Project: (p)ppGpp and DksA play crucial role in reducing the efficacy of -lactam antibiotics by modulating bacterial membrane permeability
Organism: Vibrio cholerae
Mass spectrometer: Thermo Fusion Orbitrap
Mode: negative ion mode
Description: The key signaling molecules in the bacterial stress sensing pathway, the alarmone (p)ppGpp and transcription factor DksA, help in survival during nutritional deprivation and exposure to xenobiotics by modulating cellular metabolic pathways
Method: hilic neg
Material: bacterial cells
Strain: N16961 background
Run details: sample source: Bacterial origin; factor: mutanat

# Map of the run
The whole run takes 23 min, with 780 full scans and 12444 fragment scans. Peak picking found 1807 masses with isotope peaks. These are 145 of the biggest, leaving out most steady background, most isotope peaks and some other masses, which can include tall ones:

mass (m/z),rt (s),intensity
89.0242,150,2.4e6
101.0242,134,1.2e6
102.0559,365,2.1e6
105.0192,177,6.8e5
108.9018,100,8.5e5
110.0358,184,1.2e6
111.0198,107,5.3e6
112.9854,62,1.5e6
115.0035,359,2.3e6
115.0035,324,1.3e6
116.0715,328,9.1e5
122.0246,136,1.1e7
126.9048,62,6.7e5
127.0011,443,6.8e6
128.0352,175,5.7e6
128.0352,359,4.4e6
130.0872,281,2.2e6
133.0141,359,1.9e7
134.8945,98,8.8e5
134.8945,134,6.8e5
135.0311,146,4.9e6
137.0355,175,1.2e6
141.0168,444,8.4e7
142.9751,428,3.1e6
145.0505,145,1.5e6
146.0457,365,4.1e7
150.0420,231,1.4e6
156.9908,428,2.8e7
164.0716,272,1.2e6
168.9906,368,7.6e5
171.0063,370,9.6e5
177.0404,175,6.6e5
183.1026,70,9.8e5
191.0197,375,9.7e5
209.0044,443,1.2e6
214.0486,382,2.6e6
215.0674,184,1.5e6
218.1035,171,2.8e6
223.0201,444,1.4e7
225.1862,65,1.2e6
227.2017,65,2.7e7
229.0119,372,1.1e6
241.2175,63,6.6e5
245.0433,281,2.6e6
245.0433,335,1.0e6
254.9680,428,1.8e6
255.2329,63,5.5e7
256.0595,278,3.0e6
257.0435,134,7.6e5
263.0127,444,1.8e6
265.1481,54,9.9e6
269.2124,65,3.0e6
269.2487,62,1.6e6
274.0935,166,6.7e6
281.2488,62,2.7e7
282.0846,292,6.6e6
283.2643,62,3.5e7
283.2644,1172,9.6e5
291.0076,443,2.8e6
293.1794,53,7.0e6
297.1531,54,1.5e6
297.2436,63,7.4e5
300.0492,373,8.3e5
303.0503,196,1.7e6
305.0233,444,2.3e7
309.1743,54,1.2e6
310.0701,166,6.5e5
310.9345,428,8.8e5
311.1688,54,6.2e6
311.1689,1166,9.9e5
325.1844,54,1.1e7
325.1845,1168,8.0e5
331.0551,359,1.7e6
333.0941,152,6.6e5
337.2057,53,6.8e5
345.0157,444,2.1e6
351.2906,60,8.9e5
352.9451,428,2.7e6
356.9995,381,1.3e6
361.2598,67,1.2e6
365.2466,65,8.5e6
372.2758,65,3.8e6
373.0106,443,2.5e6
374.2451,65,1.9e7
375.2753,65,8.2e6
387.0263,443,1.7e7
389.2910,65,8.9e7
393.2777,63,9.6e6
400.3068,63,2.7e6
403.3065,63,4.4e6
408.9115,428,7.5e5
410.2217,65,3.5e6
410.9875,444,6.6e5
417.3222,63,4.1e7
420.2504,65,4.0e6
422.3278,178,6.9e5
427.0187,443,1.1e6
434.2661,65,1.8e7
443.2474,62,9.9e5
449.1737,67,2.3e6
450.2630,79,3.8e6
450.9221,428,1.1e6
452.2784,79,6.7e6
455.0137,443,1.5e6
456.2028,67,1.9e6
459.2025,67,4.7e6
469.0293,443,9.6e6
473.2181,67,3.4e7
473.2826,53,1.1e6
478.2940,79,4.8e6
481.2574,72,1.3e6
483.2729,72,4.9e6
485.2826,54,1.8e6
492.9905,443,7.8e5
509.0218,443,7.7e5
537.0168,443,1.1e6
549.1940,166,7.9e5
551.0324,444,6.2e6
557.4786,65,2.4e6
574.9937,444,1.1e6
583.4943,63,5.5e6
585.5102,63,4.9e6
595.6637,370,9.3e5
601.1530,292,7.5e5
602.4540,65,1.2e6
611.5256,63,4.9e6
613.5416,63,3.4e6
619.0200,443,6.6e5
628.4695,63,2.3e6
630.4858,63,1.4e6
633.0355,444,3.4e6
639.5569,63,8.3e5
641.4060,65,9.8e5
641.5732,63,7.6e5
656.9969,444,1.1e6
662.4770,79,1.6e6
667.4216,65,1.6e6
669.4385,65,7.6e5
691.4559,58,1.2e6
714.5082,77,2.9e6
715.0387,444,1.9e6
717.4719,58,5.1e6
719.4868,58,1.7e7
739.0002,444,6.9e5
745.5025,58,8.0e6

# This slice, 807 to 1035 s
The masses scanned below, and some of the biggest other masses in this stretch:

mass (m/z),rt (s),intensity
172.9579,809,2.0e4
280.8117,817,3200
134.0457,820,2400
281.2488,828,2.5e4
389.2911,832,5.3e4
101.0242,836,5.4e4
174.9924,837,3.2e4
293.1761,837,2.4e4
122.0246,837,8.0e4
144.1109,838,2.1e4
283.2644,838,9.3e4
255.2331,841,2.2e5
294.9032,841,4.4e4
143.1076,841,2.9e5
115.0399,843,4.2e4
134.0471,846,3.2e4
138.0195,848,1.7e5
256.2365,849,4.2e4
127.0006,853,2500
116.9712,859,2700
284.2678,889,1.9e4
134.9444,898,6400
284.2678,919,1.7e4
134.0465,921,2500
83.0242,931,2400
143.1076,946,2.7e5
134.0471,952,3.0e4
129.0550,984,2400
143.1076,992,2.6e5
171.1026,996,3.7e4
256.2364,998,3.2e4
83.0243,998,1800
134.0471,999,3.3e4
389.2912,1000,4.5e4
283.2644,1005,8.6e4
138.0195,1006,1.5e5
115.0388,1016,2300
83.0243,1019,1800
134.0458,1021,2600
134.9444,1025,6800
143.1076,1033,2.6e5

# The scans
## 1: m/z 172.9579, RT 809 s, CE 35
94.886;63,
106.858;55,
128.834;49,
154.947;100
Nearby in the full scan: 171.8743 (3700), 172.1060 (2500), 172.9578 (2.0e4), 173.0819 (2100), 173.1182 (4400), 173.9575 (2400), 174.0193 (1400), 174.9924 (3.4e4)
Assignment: Likely inorganic or metal-containing ion. (p = 0.65)

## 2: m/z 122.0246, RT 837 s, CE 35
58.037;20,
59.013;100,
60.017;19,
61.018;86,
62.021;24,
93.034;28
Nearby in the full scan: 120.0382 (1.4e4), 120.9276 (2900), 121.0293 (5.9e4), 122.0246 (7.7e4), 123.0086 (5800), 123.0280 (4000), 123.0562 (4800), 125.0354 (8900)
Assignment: Likely formula C6H5NO2 ([M-H]-, ion C6H4NO2-).

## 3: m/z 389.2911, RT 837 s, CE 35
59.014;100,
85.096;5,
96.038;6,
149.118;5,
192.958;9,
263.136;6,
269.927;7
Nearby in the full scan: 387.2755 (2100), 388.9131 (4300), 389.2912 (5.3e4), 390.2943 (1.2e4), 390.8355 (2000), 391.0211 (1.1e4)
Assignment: Tentative composition C21H41O6-. (p = 0.85).
Assigned peaks: 59.014: C2H3O2-; 149.118: C7H17O3-

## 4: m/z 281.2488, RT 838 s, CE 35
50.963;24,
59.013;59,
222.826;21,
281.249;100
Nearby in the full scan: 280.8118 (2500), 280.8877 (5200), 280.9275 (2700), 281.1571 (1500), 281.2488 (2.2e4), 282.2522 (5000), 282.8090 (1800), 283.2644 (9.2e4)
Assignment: Likely formula C18H34O2 ([M-H]-, ion C18H33O2-). (p = 0.73).
Candidates for C18H34O2 [M-H]-, with the chance of each: 0.09 11E-Hexadecenyl acetate, CCCCC=CCCCCCCCCCCOC(C)=O; 0.06 7-Hexadecenyl acetate, CCCCCCCCC=CCCCCCCOC(C)=O; 0.03 9E-hexadecenyl acetate, CCCCCCC=CCCCCCCCCOC(C)=O; 0.82 none of these
Assigned peaks: 59.013: C2H3O2-; 281.249: C18H33O2- precursor

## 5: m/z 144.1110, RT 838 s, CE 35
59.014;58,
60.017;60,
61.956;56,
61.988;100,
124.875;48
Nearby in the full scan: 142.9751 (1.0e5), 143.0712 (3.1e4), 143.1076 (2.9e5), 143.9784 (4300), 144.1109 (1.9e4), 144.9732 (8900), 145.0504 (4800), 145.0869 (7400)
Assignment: The ion is C8H15O2-. What was isolated is the M+1 isotope of that ion.

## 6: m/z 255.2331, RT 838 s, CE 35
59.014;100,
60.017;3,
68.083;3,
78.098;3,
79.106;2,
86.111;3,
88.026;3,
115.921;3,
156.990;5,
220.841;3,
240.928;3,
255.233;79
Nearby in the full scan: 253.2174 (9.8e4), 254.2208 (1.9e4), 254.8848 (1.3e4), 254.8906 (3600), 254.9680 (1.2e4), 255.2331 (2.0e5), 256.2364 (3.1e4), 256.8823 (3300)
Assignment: Likely formula C16H32O2 ([M-H]-, ion C16H31O2-). A better scan would help confirm this. (p = 0.76).
Candidates for C16H32O2 [M-H]-, with the chance of each: 0.12 Tetradecyl acetate, CCCCCCCCCCCCCCOC(C)=O; 0.88 none of these
Assigned peaks: 59.014: C2H3O2-; 255.233: C16H31O2- precursor

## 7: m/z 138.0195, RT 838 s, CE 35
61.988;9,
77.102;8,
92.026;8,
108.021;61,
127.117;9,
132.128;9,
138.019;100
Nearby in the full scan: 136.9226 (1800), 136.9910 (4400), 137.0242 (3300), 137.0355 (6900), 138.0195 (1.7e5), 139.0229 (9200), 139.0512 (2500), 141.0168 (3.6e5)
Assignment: The ion is C6H4NO3-.

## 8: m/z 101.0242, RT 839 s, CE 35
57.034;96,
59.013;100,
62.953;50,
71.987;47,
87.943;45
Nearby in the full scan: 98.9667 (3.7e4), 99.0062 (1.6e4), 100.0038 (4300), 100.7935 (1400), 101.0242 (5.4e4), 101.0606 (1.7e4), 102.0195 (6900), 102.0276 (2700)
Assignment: Tentative composition C4H5O3-. (p = 0.89).
Assigned peaks: 57.034: C3H5O- (CO2 lost); 59.013: C2H3O2- (C2H2O lost)

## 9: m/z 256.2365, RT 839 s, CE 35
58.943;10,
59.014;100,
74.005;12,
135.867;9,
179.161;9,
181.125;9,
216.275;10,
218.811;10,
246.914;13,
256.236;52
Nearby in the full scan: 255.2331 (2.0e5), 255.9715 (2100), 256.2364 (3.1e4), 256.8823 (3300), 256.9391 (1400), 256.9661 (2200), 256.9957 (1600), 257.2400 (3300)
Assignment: Likely formula C16H32O2 ([M-H]-, ion C16H31O2-). What was isolated is the M+1 isotope of that ion. (p = 0.87)

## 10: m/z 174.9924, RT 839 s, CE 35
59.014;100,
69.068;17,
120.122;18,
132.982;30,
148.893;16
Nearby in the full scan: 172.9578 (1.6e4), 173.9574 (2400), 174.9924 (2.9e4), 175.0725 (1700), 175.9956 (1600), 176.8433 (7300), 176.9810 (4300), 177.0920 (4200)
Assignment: Precursor loses C2H2O to 132.982.

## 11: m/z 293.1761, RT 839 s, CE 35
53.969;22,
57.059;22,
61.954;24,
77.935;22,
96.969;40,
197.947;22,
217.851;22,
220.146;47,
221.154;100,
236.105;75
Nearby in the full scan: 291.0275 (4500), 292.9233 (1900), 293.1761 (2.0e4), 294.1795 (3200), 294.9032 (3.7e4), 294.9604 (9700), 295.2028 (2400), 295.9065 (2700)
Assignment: The ion is C17H25O4-. A better scan would help confirm this. (p = 0.98).
Assigned peaks: 220.146: C14H20O2-•; 221.154: C14H21O2- (C3H4O2 lost); 236.105: C13H16O4-•

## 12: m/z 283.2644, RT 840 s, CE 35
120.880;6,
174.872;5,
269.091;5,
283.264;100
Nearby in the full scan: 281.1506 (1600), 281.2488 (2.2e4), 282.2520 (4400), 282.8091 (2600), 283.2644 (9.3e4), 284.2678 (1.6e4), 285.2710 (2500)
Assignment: Tentative composition C18H35O2-.

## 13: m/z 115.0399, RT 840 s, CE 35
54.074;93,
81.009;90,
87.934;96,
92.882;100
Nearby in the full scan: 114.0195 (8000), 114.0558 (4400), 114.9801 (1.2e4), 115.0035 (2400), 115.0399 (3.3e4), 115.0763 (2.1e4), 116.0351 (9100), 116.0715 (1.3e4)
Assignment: Tentative composition C5H7O3-. A better scan would help confirm this. Some main peaks are unassigned, so the spectrum may be mixed. The spectrum may be mixed.

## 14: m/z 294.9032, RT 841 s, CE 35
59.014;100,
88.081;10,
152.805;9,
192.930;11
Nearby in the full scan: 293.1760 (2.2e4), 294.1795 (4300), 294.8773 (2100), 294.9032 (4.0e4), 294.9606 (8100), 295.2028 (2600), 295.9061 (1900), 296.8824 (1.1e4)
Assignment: Probably not a sample metabolite as such: salt cluster ion, C4H6O8ClK2-. A better scan would help confirm this. (p = 0.94)

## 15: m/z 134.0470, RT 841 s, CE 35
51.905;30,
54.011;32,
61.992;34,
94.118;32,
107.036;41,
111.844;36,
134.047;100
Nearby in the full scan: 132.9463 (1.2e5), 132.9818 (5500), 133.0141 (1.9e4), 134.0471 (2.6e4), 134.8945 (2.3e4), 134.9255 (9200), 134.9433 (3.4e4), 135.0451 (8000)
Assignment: Tentative composition C5H4N5-.

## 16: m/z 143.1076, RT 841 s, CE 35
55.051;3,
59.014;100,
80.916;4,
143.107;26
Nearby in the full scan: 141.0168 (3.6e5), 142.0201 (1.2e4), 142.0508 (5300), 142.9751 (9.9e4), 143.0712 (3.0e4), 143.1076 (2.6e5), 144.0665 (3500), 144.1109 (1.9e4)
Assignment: Likely formula C8H16O2 ([M-H]-, ion C8H15O2-). (p = 0.79).
Candidates for C8H16O2 [M-H]-, with the chance of each: 0.25 Hexyl acetate, CCCCCCOC(C)=O; 0.75 none of these
Assigned peaks: 59.014: C2H3O2- (C6H12 lost); 143.107: C8H15O2- precursor

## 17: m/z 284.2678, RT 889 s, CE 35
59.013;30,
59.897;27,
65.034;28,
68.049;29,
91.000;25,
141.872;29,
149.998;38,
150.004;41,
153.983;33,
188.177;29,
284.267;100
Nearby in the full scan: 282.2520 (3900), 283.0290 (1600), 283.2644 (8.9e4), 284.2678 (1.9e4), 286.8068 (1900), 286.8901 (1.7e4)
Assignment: Tentative composition C18H35O2-. What was isolated is the M+1 isotope of that ion.

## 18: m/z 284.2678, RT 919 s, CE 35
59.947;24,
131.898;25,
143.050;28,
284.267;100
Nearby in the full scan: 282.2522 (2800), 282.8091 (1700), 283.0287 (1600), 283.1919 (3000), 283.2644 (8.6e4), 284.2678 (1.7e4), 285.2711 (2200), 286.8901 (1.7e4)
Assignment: Tentative composition C18H35O2-. What was isolated is the M+1 isotope of that ion.

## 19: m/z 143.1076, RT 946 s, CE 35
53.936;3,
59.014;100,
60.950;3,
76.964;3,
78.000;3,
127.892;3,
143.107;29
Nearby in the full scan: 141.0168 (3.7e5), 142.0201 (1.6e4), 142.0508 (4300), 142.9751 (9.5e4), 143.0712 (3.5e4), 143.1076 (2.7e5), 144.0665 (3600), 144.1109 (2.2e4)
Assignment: Likely formula C8H16O2 ([M-H]-, ion C8H15O2-). (p = 0.95).
Candidates for C8H16O2 [M-H]-, with the chance of each: 0.25 Hexyl acetate, CCCCCCOC(C)=O; 0.75 none of these
Assigned peaks: 59.014: C2H3O2- (C6H12 lost); 143.107: C8H15O2- precursor

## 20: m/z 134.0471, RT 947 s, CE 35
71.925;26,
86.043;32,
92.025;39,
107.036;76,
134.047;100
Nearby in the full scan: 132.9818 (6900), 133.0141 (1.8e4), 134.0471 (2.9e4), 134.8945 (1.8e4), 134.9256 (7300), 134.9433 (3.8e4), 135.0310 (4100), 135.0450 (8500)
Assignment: The ion is C5H4N5-. (p = 1.00).
Assigned peaks: 92.025: C4H2N3- (CH2N2 lost); 107.036: C4H3N4- (HCN lost); 134.047: C5H4N5- precursor

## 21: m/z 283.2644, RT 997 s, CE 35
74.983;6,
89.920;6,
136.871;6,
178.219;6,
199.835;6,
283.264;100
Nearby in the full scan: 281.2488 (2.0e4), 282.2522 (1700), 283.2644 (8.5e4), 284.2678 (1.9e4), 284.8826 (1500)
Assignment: Tentative composition C18H35O2-.

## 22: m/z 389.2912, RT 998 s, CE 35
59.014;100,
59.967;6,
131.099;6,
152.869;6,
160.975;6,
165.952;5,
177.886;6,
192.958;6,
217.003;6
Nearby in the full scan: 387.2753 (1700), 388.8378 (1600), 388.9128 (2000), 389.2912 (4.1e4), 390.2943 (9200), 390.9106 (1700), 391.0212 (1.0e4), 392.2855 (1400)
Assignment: Tentative composition C21H41O6-. (p = 0.84).
Assigned peaks: 59.014: C2H3O2-

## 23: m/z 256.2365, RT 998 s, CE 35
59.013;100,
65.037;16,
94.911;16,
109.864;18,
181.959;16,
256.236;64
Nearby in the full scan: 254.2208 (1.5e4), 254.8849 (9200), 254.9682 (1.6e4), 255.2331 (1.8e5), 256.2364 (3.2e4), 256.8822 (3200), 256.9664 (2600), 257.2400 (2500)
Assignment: Likely formula C16H32O2 ([M-H]-, ion C16H31O2-). What was isolated is the M+1 isotope of that ion. (p = 0.73)

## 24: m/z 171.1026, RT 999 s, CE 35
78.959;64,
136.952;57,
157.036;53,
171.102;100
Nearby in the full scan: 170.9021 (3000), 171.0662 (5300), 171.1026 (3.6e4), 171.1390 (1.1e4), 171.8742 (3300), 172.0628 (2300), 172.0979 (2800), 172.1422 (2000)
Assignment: Tentative composition C9H15O3-. Some main peaks are unassigned, so the spectrum may be mixed.

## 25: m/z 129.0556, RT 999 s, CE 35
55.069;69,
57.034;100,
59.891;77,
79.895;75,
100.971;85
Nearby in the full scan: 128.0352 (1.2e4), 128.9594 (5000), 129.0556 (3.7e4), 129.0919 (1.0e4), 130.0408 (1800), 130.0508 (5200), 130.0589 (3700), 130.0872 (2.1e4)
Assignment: Tentative composition C6H9O3-. Some main peaks are unassigned, so the spectrum may be mixed.

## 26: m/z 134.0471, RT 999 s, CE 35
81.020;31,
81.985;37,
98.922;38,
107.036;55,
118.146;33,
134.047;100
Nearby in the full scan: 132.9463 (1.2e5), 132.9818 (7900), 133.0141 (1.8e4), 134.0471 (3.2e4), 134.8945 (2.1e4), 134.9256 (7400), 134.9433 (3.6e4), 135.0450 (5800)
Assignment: The ion is C5H4N5-.

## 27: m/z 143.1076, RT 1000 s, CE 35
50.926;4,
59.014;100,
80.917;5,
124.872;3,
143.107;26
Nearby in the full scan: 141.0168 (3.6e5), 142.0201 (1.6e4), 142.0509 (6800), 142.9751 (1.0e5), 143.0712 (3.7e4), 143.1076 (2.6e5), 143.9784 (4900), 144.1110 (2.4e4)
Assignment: Likely formula C8H16O2 ([M-H]-, ion C8H15O2-). (p = 0.75).
Candidates for C8H16O2 [M-H]-, with the chance of each: 0.07 Hexyl acetate, CCCCCCOC(C)=O; 0.07 octanoate, CCCCCCCC(=O)O; 0.03 3,3-dimethylhexanoic acid, CCCC(C)(C)CC(=O)O; 0.03 Valproic acid, CCCC(CCC)C(=O)O; 0.80 none of these
Assigned peaks: 59.014: C2H3O2- (C6H12 lost); 143.107: C8H15O2- precursor

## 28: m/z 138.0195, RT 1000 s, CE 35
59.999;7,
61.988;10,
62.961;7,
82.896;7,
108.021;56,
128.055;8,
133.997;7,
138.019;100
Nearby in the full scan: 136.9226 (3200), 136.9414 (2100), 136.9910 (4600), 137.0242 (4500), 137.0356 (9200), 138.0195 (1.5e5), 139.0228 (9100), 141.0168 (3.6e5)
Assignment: The ion is C6H4NO3-.

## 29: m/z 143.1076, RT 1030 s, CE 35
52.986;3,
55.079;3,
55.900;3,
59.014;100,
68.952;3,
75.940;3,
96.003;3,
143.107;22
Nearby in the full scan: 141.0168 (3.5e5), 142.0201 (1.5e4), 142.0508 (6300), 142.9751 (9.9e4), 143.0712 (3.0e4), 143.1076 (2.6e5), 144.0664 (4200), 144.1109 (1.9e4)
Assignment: Likely formula C8H16O2 ([M-H]-, ion C8H15O2-). (p = 0.95).
Candidates for C8H16O2 [M-H]-, with the chance of each: 0.25 Hexyl acetate, CCCCCCOC(C)=O; 0.75 none of these
Assigned peaks: 59.014: C2H3O2- (C6H12 lost); 143.107: C8H15O2- precursor

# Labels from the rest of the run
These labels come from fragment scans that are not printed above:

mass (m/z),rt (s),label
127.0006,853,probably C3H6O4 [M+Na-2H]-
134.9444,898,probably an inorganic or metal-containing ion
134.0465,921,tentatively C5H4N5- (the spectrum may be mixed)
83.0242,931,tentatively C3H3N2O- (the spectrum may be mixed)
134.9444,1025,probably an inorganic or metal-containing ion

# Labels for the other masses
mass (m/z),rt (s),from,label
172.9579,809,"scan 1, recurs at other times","probably an inorganic or metal-containing ion (perhaps background, or a peak's tail)"
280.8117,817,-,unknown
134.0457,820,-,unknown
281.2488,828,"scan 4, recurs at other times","probably C18H34O2 [M-H]- (perhaps background, or a peak's tail)"
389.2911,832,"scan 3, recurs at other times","tentatively C21H41O6- (perhaps background, or a peak's tail)"
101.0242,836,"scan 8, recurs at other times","tentatively C4H5O3- (perhaps background, or a peak's tail)"
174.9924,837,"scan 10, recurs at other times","unknown (perhaps background, or a peak's tail)"
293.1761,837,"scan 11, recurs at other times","probably C17H25O4- (perhaps background, or a peak's tail)"
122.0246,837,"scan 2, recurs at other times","probably C6H5NO2 [M-H]- (perhaps background, or a peak's tail)"
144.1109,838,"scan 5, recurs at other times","perhaps an isotope peak of C8H15O2- (perhaps background, or a peak's tail)"
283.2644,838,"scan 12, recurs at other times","tentatively C18H35O2- (perhaps background, or a peak's tail)"
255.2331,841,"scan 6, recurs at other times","probably C16H32O2 [M-H]- (perhaps background, or a peak's tail)"
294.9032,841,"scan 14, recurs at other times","probably a salt cluster ion (perhaps background, or a peak's tail)"
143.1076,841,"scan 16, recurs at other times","probably C8H16O2 [M-H]- (perhaps background, or a peak's tail)"
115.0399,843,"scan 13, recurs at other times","tentatively C5H7O3- (the spectrum may be mixed) (perhaps background, or a peak's tail)"
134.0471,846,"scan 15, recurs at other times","tentatively C5H4N5- (perhaps background, or a peak's tail)"
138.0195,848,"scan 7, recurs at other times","probably C6H4NO3- (perhaps background, or a peak's tail)"
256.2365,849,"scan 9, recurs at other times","perhaps an isotope peak of C16H31O2- (perhaps background, or a peak's tail)"
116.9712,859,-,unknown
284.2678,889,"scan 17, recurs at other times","perhaps an isotope peak of C18H35O2- (perhaps background, or a peak's tail)"
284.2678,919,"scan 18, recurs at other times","perhaps an isotope peak of C18H35O2- (perhaps background, or a peak's tail)"
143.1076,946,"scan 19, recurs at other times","probably C8H16O2 [M-H]- (perhaps background, or a peak's tail)"
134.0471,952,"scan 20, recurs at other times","C5H4N5- (perhaps background, or a peak's tail)"
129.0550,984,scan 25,tentatively C6H9O3- (the spectrum may be mixed)
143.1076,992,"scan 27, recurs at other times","probably C8H16O2 [M-H]- (perhaps background, or a peak's tail)"
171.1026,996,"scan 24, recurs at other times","tentatively C9H15O3- (the spectrum may be mixed) (perhaps background, or a peak's tail)"
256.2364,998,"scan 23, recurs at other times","perhaps an isotope peak of C16H31O2- (perhaps background, or a peak's tail)"
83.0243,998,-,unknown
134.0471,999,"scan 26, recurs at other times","probably C5H4N5- (perhaps background, or a peak's tail)"
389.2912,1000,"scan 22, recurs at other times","tentatively C21H41O6- (perhaps background, or a peak's tail)"
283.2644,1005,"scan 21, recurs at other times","tentatively C18H35O2- (perhaps background, or a peak's tail)"
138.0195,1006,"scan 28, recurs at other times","probably C6H4NO3- (perhaps background, or a peak's tail)"
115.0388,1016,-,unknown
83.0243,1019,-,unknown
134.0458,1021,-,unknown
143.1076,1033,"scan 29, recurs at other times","probably C8H16O2 [M-H]- (perhaps background, or a peak's tail)"